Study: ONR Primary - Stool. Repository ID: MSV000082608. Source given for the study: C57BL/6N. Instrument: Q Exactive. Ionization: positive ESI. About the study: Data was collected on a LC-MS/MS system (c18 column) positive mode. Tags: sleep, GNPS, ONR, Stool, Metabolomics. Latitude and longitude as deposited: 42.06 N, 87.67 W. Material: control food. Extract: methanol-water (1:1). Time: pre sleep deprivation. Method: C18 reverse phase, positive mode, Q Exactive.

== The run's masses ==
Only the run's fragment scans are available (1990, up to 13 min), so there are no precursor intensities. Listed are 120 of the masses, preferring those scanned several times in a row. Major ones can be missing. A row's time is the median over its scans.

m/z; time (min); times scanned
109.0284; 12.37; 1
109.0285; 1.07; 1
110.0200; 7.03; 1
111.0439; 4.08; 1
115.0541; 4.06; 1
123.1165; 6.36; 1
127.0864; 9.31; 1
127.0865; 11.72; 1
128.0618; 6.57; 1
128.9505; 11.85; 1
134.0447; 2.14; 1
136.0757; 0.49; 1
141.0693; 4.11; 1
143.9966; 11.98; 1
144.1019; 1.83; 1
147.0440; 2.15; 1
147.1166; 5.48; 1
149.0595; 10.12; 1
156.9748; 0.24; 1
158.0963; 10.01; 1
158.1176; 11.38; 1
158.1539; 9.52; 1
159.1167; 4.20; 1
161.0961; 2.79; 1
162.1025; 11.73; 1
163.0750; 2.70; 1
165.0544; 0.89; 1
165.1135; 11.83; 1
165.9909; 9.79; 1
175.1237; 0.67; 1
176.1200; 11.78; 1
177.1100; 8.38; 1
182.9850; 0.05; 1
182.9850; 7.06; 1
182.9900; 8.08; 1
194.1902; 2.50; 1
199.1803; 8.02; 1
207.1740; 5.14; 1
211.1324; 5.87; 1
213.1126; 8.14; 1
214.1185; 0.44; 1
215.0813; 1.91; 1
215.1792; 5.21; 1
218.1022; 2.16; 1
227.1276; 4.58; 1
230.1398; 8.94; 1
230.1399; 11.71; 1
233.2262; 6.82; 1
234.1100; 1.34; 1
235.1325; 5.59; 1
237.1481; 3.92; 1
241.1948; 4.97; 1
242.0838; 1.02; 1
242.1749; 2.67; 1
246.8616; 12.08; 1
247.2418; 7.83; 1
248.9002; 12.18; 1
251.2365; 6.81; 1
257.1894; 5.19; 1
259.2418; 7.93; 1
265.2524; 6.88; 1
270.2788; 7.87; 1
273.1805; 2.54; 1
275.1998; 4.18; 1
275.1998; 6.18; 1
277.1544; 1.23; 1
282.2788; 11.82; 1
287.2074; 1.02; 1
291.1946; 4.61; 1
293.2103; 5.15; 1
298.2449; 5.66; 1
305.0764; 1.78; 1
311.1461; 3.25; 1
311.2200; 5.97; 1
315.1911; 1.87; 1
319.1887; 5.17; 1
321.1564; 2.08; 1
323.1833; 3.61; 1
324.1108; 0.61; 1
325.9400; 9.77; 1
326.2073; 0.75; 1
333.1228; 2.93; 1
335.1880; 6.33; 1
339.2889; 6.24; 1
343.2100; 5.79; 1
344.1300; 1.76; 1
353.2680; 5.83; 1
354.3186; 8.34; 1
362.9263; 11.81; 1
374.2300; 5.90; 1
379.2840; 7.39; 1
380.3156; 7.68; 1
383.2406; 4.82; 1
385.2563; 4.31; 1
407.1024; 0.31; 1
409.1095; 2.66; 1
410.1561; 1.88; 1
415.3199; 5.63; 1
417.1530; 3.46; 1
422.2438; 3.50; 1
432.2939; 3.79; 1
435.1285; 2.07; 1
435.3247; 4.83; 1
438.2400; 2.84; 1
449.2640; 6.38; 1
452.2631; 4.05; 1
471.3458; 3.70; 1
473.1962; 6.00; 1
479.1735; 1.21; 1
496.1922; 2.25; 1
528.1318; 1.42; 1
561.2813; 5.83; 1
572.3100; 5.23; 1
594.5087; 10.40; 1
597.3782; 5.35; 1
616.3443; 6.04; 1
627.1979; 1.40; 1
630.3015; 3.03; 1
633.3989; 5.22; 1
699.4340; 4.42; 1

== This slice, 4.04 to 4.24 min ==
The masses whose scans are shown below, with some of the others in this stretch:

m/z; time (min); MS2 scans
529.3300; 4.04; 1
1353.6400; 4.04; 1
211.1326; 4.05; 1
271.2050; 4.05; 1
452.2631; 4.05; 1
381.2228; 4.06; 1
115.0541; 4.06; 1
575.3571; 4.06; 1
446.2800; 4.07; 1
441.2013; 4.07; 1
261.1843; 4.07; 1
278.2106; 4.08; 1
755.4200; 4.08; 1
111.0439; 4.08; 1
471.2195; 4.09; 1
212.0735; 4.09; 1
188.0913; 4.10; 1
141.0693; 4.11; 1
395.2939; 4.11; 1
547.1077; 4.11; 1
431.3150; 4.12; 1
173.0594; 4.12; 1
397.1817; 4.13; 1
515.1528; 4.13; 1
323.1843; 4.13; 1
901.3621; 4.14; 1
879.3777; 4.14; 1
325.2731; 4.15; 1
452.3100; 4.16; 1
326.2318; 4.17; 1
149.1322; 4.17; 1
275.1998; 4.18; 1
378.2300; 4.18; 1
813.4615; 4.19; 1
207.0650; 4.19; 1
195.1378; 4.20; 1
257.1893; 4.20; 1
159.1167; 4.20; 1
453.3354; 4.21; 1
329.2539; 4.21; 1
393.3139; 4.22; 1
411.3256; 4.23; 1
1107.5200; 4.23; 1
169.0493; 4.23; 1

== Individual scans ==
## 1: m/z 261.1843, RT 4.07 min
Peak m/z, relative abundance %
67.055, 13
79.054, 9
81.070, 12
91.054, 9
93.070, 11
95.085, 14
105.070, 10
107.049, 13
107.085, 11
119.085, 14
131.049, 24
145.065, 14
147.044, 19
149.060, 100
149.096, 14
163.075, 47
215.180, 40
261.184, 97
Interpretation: Tentative composition C17H25O2+. (p = 0.85).
Assigned peaks:
- 67.055 = C5H7+
- 79.054 = C6H7+
- 81.070 = C6H9+
- 91.054 = C7H7+
- 93.070 = C7H9+
- 95.085 = C7H11+
- 105.070 = C8H9+
- 107.049 = C7H7O+
- 107.085 = C8H11+
- 119.085 = C9H11+
- 131.049 = C9H7O+
- 145.065 = C10H9O+
- 147.044 = C9H7O2+
- 149.060 = C9H9O2+
- 149.096 = C10H13O+
- 163.075 = C10H11O2+ loss of C7H14
- 215.180 = C16H23+ loss of CH2O2
- 261.184 = precursor

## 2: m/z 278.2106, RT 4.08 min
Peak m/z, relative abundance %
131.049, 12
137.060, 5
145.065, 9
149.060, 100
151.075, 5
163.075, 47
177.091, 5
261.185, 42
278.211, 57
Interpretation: Composition C17H28NO2+; not identified further. (p = 0.99).
Assigned peaks:
- 131.049 = C9H7O+
- 137.060 = C8H9O2+
- 145.065 = C10H9O+
- 149.060 = C9H9O2+
- 151.075 = C9H11O2+
- 163.075 = C10H11O2+
- 177.091 = C11H13O2+
- 261.185 = C17H25O2+ loss of NH3
- 278.211 = precursor

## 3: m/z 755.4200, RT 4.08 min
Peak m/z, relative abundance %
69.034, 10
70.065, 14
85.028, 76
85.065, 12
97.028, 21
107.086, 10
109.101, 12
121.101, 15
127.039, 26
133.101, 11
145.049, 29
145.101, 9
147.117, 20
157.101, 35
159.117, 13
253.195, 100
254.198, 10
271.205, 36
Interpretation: By mass alone: 159.117 C12H15+, 157.101 C12H13+, 147.117 C11H15+, 145.101 C11H13+, 133.101 C10H13+, 127.039 C6H7O3+, 121.101 C9H13+, 109.101 C8H13+, 107.086 C8H11+, 97.028 C5H5O2+, 85.065 C5H9O+, 85.028 C4H5O2+, 70.065 C4H8N+, 69.034 C4H5O+.

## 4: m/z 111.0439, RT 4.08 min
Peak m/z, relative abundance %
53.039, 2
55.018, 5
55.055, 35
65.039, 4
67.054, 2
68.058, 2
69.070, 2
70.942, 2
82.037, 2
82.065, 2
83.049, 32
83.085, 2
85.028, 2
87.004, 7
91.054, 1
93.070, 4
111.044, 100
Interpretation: Composition C6H7O2+; not identified further. (p = 0.98).
Assigned peaks:
- 53.039 = C4H5+ loss of C2H2O2
- 55.018 = C3H3O+ loss of C3H4O
- 55.055 = C4H7+ loss of C2O2
- 65.039 = C5H5+ loss of CH2O2
- 67.054 = C5H7+ loss of CO2
- 83.049 = C5H7O+ loss of CO
- 85.028 = C4H5O2+ loss of C2H2
- 111.044 = precursor
Structure candidates, most likely first:
- 20% 4-hydroxy-3-methoxycyclopent-2-en-1-one, COC1=CC(=O)CC1O as [M+H-H2O]+
- 7% Hydroquinone, Oc1ccc(O)cc1 as [M+H]+
- 73% none of these

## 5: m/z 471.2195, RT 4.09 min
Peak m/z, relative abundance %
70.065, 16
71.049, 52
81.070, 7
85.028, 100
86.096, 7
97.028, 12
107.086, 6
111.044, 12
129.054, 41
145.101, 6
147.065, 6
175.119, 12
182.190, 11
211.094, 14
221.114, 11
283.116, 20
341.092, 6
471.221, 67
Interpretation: By mass alone: 145.101 C11H13+, 129.054 C6H9O3+, 107.086 C8H11+, 97.028 C5H5O2+, 86.096 C5H12N+, 85.028 C4H5O2+, 81.070 C6H9+, 71.049 C4H7O+, 70.065 C4H8N+. Possible markers: 70.065 (proline immonium).

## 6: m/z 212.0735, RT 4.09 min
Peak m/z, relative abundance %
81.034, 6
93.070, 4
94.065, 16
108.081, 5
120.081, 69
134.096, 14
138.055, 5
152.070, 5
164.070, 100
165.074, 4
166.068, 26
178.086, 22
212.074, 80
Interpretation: Composition C10H14NO2S+; not identified further. (p = 0.98).
Assigned peaks:
- 81.034 = C5H5O+
- 93.070 = C7H9+
- 94.065 = C6H8N+
- 108.081 = C7H10N+
- 120.081 = C8H10N+ loss of C2H4O2S
- 134.096 = C9H12N+ loss of CH2O2S
- 138.055 = C7H8NO2+ loss of C3H6S
- 152.070 = C8H10NO2+ loss of C2H4S
- 164.070 = C9H10NO2+ loss of CH4S
- 166.068 = C9H12NS+ loss of CH2O2
- 178.086 = C10H12NO2+ loss of H2S
- 212.074 = precursor

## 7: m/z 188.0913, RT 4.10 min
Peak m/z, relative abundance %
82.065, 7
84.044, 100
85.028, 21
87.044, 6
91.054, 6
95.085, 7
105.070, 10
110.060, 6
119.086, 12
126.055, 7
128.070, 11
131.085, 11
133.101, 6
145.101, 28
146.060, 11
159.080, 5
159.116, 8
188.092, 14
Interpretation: Tentative composition C8H14NO4+. (p = 0.89).
Assigned peaks:
- 82.065 = C5H8N+
- 84.044 = C4H6NO+
- 85.028 = C4H5O2+
- 87.044 = C4H7O2+
- 91.054 = C7H7+
- 95.085 = C7H11+ loss of CH3NO4
- 110.060 = C6H8NO+ loss of C2H6O3
- 126.055 = C6H8NO2+ loss of C2H6O2
- 128.070 = C6H10NO2+ loss of C2H4O2
- 188.092 = precursor
Structure candidates for C8H15NO5 [M+H-H2O]+, most likely first:
- 14% 2-(Acetylamino)-2,6-Dideoxy-Alpha-Galactopyranose, CC(=O)NC1C(O)OC(C)C(O)C1O
- 86% none of these

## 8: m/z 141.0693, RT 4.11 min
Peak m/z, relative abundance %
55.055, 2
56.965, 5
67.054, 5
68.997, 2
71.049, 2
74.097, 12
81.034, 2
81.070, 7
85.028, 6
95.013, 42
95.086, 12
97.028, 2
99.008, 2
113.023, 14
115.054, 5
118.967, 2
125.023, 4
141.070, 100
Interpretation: By mass alone: 115.054 C9H7+, 67.054 C5H7+.

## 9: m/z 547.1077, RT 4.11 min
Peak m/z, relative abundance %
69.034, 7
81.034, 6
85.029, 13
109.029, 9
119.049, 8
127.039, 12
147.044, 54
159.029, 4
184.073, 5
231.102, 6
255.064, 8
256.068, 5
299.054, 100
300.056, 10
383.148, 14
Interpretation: Composition C25H23O14+; not identified further. (p = 0.98).
Assigned peaks:
- 69.034 = C4H5O+
- 81.034 = C5H5O+
- 85.029 = C4H5O2+
- 109.029 = C6H5O2+
- 119.049 = C8H7O+
- 127.039 = C6H7O3+
- 147.044 = C9H7O2+
- 159.029 = C6H7O5+
- 231.102 = C14H15O3+
- 255.064 = C15H11O4+
- 299.054 = C16H11O6+

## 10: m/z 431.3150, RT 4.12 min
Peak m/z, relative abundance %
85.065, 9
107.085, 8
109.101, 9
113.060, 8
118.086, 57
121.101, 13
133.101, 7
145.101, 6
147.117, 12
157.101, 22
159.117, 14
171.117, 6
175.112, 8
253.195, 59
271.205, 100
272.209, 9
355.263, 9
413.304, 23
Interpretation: Ion C27H43O4+, likely [M+H]+ of C27H42O4; structure open. (p = 0.98).
Assigned peaks:
- 85.065 = C5H9O+
- 107.085 = C8H11+
- 109.101 = C8H13+
- 113.060 = C6H9O2+
- 121.101 = C9H13+
- 133.101 = C10H13+
- 145.101 = C11H13+
- 147.117 = C11H15+
- 157.101 = C12H13+
- 159.117 = C12H15+
- 171.117 = C13H15+
- 175.112 = C12H15O+
- 253.195 = C19H25+
- 271.205 = C19H27O+
- 355.263 = C24H35O2+ loss of C3H8O2
- 413.304 = C27H41O3+ loss of H2O

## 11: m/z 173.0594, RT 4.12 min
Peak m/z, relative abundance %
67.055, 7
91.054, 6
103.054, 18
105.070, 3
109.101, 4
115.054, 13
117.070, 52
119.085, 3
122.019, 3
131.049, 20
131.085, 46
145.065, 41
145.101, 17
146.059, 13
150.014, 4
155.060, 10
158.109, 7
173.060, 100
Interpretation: Composition C11H9O2+; not identified further. (p = 1.00).
Assigned peaks:
- 91.054 = C7H7+ loss of C4H2O2
- 103.054 = C8H7+ loss of C3H2O2
- 115.054 = C9H7+ loss of C2H2O2
- 117.070 = C9H9+ loss of C2O2
- 131.049 = C9H7O+ loss of C2H2O
- 145.065 = C10H9O+ loss of CO
- 173.060 = precursor

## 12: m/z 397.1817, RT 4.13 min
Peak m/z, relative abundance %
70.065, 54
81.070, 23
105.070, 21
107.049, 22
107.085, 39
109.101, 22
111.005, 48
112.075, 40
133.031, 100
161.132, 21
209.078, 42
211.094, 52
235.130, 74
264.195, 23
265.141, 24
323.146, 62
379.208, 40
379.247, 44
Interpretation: Neutral losses: C5H8O4 to 265.141, C6H10O5 to 235.130. By mass alone: 161.132 C12H17+, 112.075 C6H10NO+, 109.101 C8H13+, 107.085 C8H11+, 107.049 C7H7O+, 105.070 C8H9+, 81.070 C6H9+, 70.065 C4H8N+. Possible markers: 70.065 (proline immonium).

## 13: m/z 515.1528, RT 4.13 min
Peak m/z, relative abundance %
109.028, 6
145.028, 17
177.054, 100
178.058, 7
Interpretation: Tentative composition C26H27O11+. (p = 0.90). Likely class: Cinnamic acids and derivatives.
Assigned peaks:
- 109.028 = C6H5O2+
- 145.028 = C9H5O2+
- 177.054 = C10H9O3+

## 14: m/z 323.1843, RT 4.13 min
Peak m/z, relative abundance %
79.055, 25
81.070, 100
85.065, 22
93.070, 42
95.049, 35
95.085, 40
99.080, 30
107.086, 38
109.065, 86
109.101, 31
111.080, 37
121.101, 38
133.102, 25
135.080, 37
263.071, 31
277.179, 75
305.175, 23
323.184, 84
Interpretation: Composition C18H27O5+; not identified further. (p = 0.98).
Assigned peaks:
- 79.055 = C6H7+
- 81.070 = C6H9+
- 85.065 = C5H9O+
- 93.070 = C7H9+
- 95.049 = C6H7O+
- 95.085 = C7H11+
- 99.080 = C6H11O+
- 107.086 = C8H11+
- 109.065 = C7H9O+
- 109.101 = C8H13+
- 111.080 = C7H11O+
- 121.101 = C9H13+
- 133.102 = C10H13+
- 135.080 = C9H11O+
- 277.179 = C17H25O3+ loss of CH2O2
- 305.175 = C18H25O4+ loss of H2O
- 323.184 = precursor

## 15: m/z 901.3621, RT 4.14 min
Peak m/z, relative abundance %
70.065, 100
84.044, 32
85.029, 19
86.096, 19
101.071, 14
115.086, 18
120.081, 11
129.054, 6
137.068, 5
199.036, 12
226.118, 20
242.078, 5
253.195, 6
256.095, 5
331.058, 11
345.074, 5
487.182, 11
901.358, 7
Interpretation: By mass alone: 120.081 C8H10N+, 115.086 C5H11N2O+, 101.071 C4H9N2O+, 86.096 C5H12N+, 85.029 C4H5O2+, 84.044 C4H6NO+, 70.065 C4H8N+. Possible markers: 86.096 (leucine or isoleucine immonium), 84.044 (glutamate or glutamine fragment), 70.065 (proline immonium).

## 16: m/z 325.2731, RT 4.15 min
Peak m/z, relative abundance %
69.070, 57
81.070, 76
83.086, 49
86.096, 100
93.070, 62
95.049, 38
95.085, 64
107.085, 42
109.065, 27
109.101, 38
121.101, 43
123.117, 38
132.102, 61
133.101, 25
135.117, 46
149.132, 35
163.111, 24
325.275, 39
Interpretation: By mass alone: 149.132 C11H17+, 135.117 C10H15+, 123.117 C9H15+, 121.101 C9H13+, 109.101 C8H13+, 109.065 C7H9O+, 107.085 C8H11+, 95.085 C7H11+, 95.049 C6H7O+, 93.070 C7H9+, 86.096 C5H12N+, 83.086 C6H11+, 81.070 C6H9+, 69.070 C5H9+. Possible markers: 86.096 (leucine or isoleucine immonium).

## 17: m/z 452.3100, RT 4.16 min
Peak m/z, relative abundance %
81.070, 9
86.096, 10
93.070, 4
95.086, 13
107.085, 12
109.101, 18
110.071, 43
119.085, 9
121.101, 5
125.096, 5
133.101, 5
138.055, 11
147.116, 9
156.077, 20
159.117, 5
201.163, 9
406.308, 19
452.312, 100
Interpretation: Ion C24H42N3O5+, likely [M+H]+ of C24H41N3O5; structure open. A better scan would help confirm this. (p = 0.73).
Assigned peaks:
- 81.070 = C6H9+
- 86.096 = C5H12N+
- 93.070 = C7H9+
- 95.086 = C7H11+
- 107.085 = C8H11+
- 109.101 = C8H13+
- 110.071 = C5H8N3+
- 119.085 = C9H11+
- 121.101 = C9H13+
- 125.096 = C8H13O+
- 133.101 = C10H13+
- 138.055 = C7H8NO2+
- 147.116 = C11H15+
- 156.077 = C6H10N3O2+
- 159.117 = C12H15+
- 201.163 = C15H21+
- 452.312 = precursor
Structure candidates for C24H41N3O5 [M+H]+, most likely first:
- 6% O=C(O)CCCCCCCCCCCCCCCCC(=O)NC(Cc1cnc[nH]1)C(=O)O (in silico)
- 4% O=C(CCCCCCCC1OC1CCCCCCCCO)NC(Cc1cnc[nH]1)C(=O)O (in silico)
- 90% none of these

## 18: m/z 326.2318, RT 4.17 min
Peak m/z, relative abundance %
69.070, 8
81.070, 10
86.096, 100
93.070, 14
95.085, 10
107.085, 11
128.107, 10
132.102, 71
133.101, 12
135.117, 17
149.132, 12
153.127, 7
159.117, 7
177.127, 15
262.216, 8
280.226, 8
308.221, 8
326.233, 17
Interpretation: Level 3: related to the [M+H]+ ion of JA-L-Ile, CCC=CCC1C(=O)CCC1CC(=O)NC(C(=O)O)C(C)CC, with +H2 (+2.0157 Da). Ion C18H32NO4+, neutral C18H31NO4. The formula is firmer than the structure.
Assigned peaks:
- 69.070 = C5H9+
- 81.070 = C6H9+
- 86.096 = C5H12N+
- 93.070 = C7H9+
- 95.085 = C7H11+
- 107.085 = C8H11+
- 128.107 = C7H14NO+
- 132.102 = C6H14NO2+
- 133.101 = C10H13+
- 135.117 = C10H15+
- 149.132 = C11H17+
- 153.127 = C10H17O+
- 177.127 = C12H17O+
- 262.216 = C17H28NO+ loss of CH2O2 + H2O
- 280.226 = C17H30NO2+ loss of CH2O2
- 308.221 = C18H30NO3+ loss of H2O
- 326.233 = precursor

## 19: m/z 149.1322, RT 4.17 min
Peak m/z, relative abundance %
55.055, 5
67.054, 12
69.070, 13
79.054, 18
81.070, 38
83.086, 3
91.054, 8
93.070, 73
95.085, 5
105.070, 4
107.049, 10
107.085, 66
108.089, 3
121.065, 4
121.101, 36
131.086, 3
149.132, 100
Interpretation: Composition C11H17+; not identified further. (p = 1.00).
Assigned peaks:
- 55.055 = C4H7+ loss of C7H10
- 67.054 = C5H7+ loss of C6H10
- 69.070 = C5H9+ loss of C6H8
- 79.054 = C6H7+ loss of C5H10
- 81.070 = C6H9+ loss of C5H8
- 83.086 = C6H11+ loss of C5H6
- 91.054 = C7H7+ loss of C4H10
- 93.070 = C7H9+ loss of C4H8
- 95.085 = C7H11+ loss of C4H6
- 105.070 = C8H9+ loss of C3H8
- 107.085 = C8H11+ loss of C3H6
- 121.101 = C9H13+ loss of C2H4
- 149.132 = precursor

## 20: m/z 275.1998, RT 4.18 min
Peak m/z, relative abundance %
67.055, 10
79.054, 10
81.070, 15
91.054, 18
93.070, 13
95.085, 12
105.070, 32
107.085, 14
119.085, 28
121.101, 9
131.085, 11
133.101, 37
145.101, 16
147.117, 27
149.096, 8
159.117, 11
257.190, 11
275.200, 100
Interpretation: Composition C18H27O2+; not identified further. (p = 1.00). Likely class: Fatty Acyls.
Assigned peaks:
- 67.055 = C5H7+
- 79.054 = C6H7+
- 81.070 = C6H9+
- 91.054 = C7H7+
- 93.070 = C7H9+
- 95.085 = C7H11+
- 105.070 = C8H9+
- 107.085 = C8H11+
- 119.085 = C9H11+
- 121.101 = C9H13+
- 131.085 = C10H11+
- 133.101 = C10H13+
- 145.101 = C11H13+
- 147.117 = C11H15+
- 149.096 = C10H13O+
- 159.117 = C12H15+
- 257.190 = C18H25O+ loss of H2O
- 275.200 = precursor

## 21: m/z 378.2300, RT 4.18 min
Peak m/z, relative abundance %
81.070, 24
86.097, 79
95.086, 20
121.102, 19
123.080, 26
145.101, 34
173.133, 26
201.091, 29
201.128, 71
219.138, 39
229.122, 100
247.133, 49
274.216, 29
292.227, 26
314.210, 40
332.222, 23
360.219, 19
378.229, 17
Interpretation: Neutral losses: H2O to 360.219. By mass alone: 173.133 C13H17+, 145.101 C11H13+, 123.080 C8H11O+, 121.102 C9H13+, 95.086 C7H11+, 86.097 C5H12N+, 81.070 C6H9+. Possible markers: 86.097 (leucine or isoleucine immonium). Candidate ion formulas, none certain: C21H33ClN3O+, score 0.31.

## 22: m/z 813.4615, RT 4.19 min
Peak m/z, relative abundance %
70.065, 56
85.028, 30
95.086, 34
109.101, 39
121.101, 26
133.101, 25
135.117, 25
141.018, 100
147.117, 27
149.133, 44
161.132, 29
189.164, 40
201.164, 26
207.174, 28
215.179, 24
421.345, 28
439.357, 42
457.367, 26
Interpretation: By mass alone: 161.132 C12H17+, 149.133 C11H17+, 147.117 C11H15+, 135.117 C10H15+, 133.101 C10H13+, 121.101 C9H13+, 109.101 C8H13+, 95.086 C7H11+, 85.028 C4H5O2+, 70.065 C4H8N+. Possible markers: 70.065 (proline immonium).

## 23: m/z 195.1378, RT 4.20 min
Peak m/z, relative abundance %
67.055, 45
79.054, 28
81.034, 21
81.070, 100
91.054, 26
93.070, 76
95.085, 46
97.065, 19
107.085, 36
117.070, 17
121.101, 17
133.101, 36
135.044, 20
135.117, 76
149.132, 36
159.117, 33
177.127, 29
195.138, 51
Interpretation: Composition C12H19O2+; not identified further. (p = 1.00).
Assigned peaks:
- 67.055 = C5H7+
- 79.054 = C6H7+
- 81.034 = C5H5O+
- 81.070 = C6H9+
- 91.054 = C7H7+
- 93.070 = C7H9+
- 95.085 = C7H11+
- 97.065 = C6H9O+ loss of C6H10O
- 107.085 = C8H11+ loss of C4H8O2
- 117.070 = C9H9+
- 121.101 = C9H13+ loss of C3H6O2
- 133.101 = C10H13+ loss of C2H6O2
- 135.117 = C10H15+ loss of C2H4O2
- 149.132 = C11H17+ loss of CH2O2
- 159.117 = C12H15+ loss of 2 H2O
- 177.127 = C12H17O+ loss of H2O
- 195.138 = precursor

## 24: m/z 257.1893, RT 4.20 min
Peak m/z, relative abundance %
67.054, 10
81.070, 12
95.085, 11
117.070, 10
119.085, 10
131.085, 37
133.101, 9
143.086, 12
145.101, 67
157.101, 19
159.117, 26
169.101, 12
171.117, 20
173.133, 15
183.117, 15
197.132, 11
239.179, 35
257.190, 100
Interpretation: Composition C18H25O+; not identified further. (p = 1.00).
Assigned peaks:
- 67.054 = C5H7+
- 81.070 = C6H9+
- 95.085 = C7H11+
- 117.070 = C9H9+
- 119.085 = C9H11+
- 131.085 = C10H11+
- 133.101 = C10H13+
- 143.086 = C11H11+
- 145.101 = C11H13+
- 157.101 = C12H13+
- 159.117 = C12H15+ loss of C6H10O
- 169.101 = C13H13+ loss of C5H12O
- 171.117 = C13H15+ loss of C5H10O
- 173.133 = C13H17+ loss of C5H8O
- 183.117 = C14H15+ loss of C4H10O
- 197.132 = C15H17+ loss of C3H8O
- 239.179 = C18H23+ loss of H2O
- 257.190 = precursor

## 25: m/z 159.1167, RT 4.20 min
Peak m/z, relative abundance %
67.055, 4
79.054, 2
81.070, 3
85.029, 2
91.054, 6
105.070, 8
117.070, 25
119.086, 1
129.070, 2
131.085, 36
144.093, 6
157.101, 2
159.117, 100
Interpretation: Composition C12H15+; not identified further. (p = 1.00).
Assigned peaks:
- 67.055 = C5H7+ loss of C7H8
- 79.054 = C6H7+ loss of C6H8
- 81.070 = C6H9+ loss of C6H6
- 91.054 = C7H7+ loss of C5H8
- 105.070 = C8H9+ loss of C4H6
- 117.070 = C9H9+ loss of C3H6
- 119.086 = C9H11+ loss of C3H4
- 129.070 = C10H9+ loss of C2H6
- 131.085 = C10H11+ loss of C2H4
- 144.093 = C11H12+•
- 159.117 = precursor

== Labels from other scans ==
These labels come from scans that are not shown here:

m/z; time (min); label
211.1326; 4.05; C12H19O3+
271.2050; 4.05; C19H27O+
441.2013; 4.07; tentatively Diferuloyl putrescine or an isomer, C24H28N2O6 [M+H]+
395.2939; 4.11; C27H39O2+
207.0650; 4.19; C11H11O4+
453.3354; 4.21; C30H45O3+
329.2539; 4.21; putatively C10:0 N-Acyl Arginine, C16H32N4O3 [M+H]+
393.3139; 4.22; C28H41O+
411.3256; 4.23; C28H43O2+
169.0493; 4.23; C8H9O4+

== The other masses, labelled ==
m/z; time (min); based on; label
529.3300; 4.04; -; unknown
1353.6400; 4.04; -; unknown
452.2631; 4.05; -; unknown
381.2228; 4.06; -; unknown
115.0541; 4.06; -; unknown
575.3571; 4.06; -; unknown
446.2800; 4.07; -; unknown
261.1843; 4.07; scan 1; tentatively C17H25O2+
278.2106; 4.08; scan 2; C17H28NO2+
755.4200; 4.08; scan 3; unknown
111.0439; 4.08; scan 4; C6H7O2+
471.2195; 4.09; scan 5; unknown
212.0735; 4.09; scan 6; C10H14NO2S+
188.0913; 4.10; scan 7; tentatively C8H14NO4+
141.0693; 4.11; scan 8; unknown
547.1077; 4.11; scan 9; C25H23O14+
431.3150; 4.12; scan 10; probably C27H42O4 [M+H]+
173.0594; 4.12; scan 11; C11H9O2+
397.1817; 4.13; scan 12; unknown
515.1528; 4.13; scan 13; tentatively C26H27O11+
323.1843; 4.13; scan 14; C18H27O5+
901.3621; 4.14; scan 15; unknown
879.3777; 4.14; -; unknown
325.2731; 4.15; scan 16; unknown
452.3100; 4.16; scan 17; probably C24H41N3O5 [M+H]+
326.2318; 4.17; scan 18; probably C18H31NO4 [M+H]+
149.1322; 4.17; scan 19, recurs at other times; C11H17+ (perhaps background, or a peak's tail)
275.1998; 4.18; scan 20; C18H27O2+
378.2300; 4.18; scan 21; unknown
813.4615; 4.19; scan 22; unknown
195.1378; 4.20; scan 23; C12H19O2+
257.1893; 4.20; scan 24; C18H25O+
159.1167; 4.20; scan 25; C12H15+
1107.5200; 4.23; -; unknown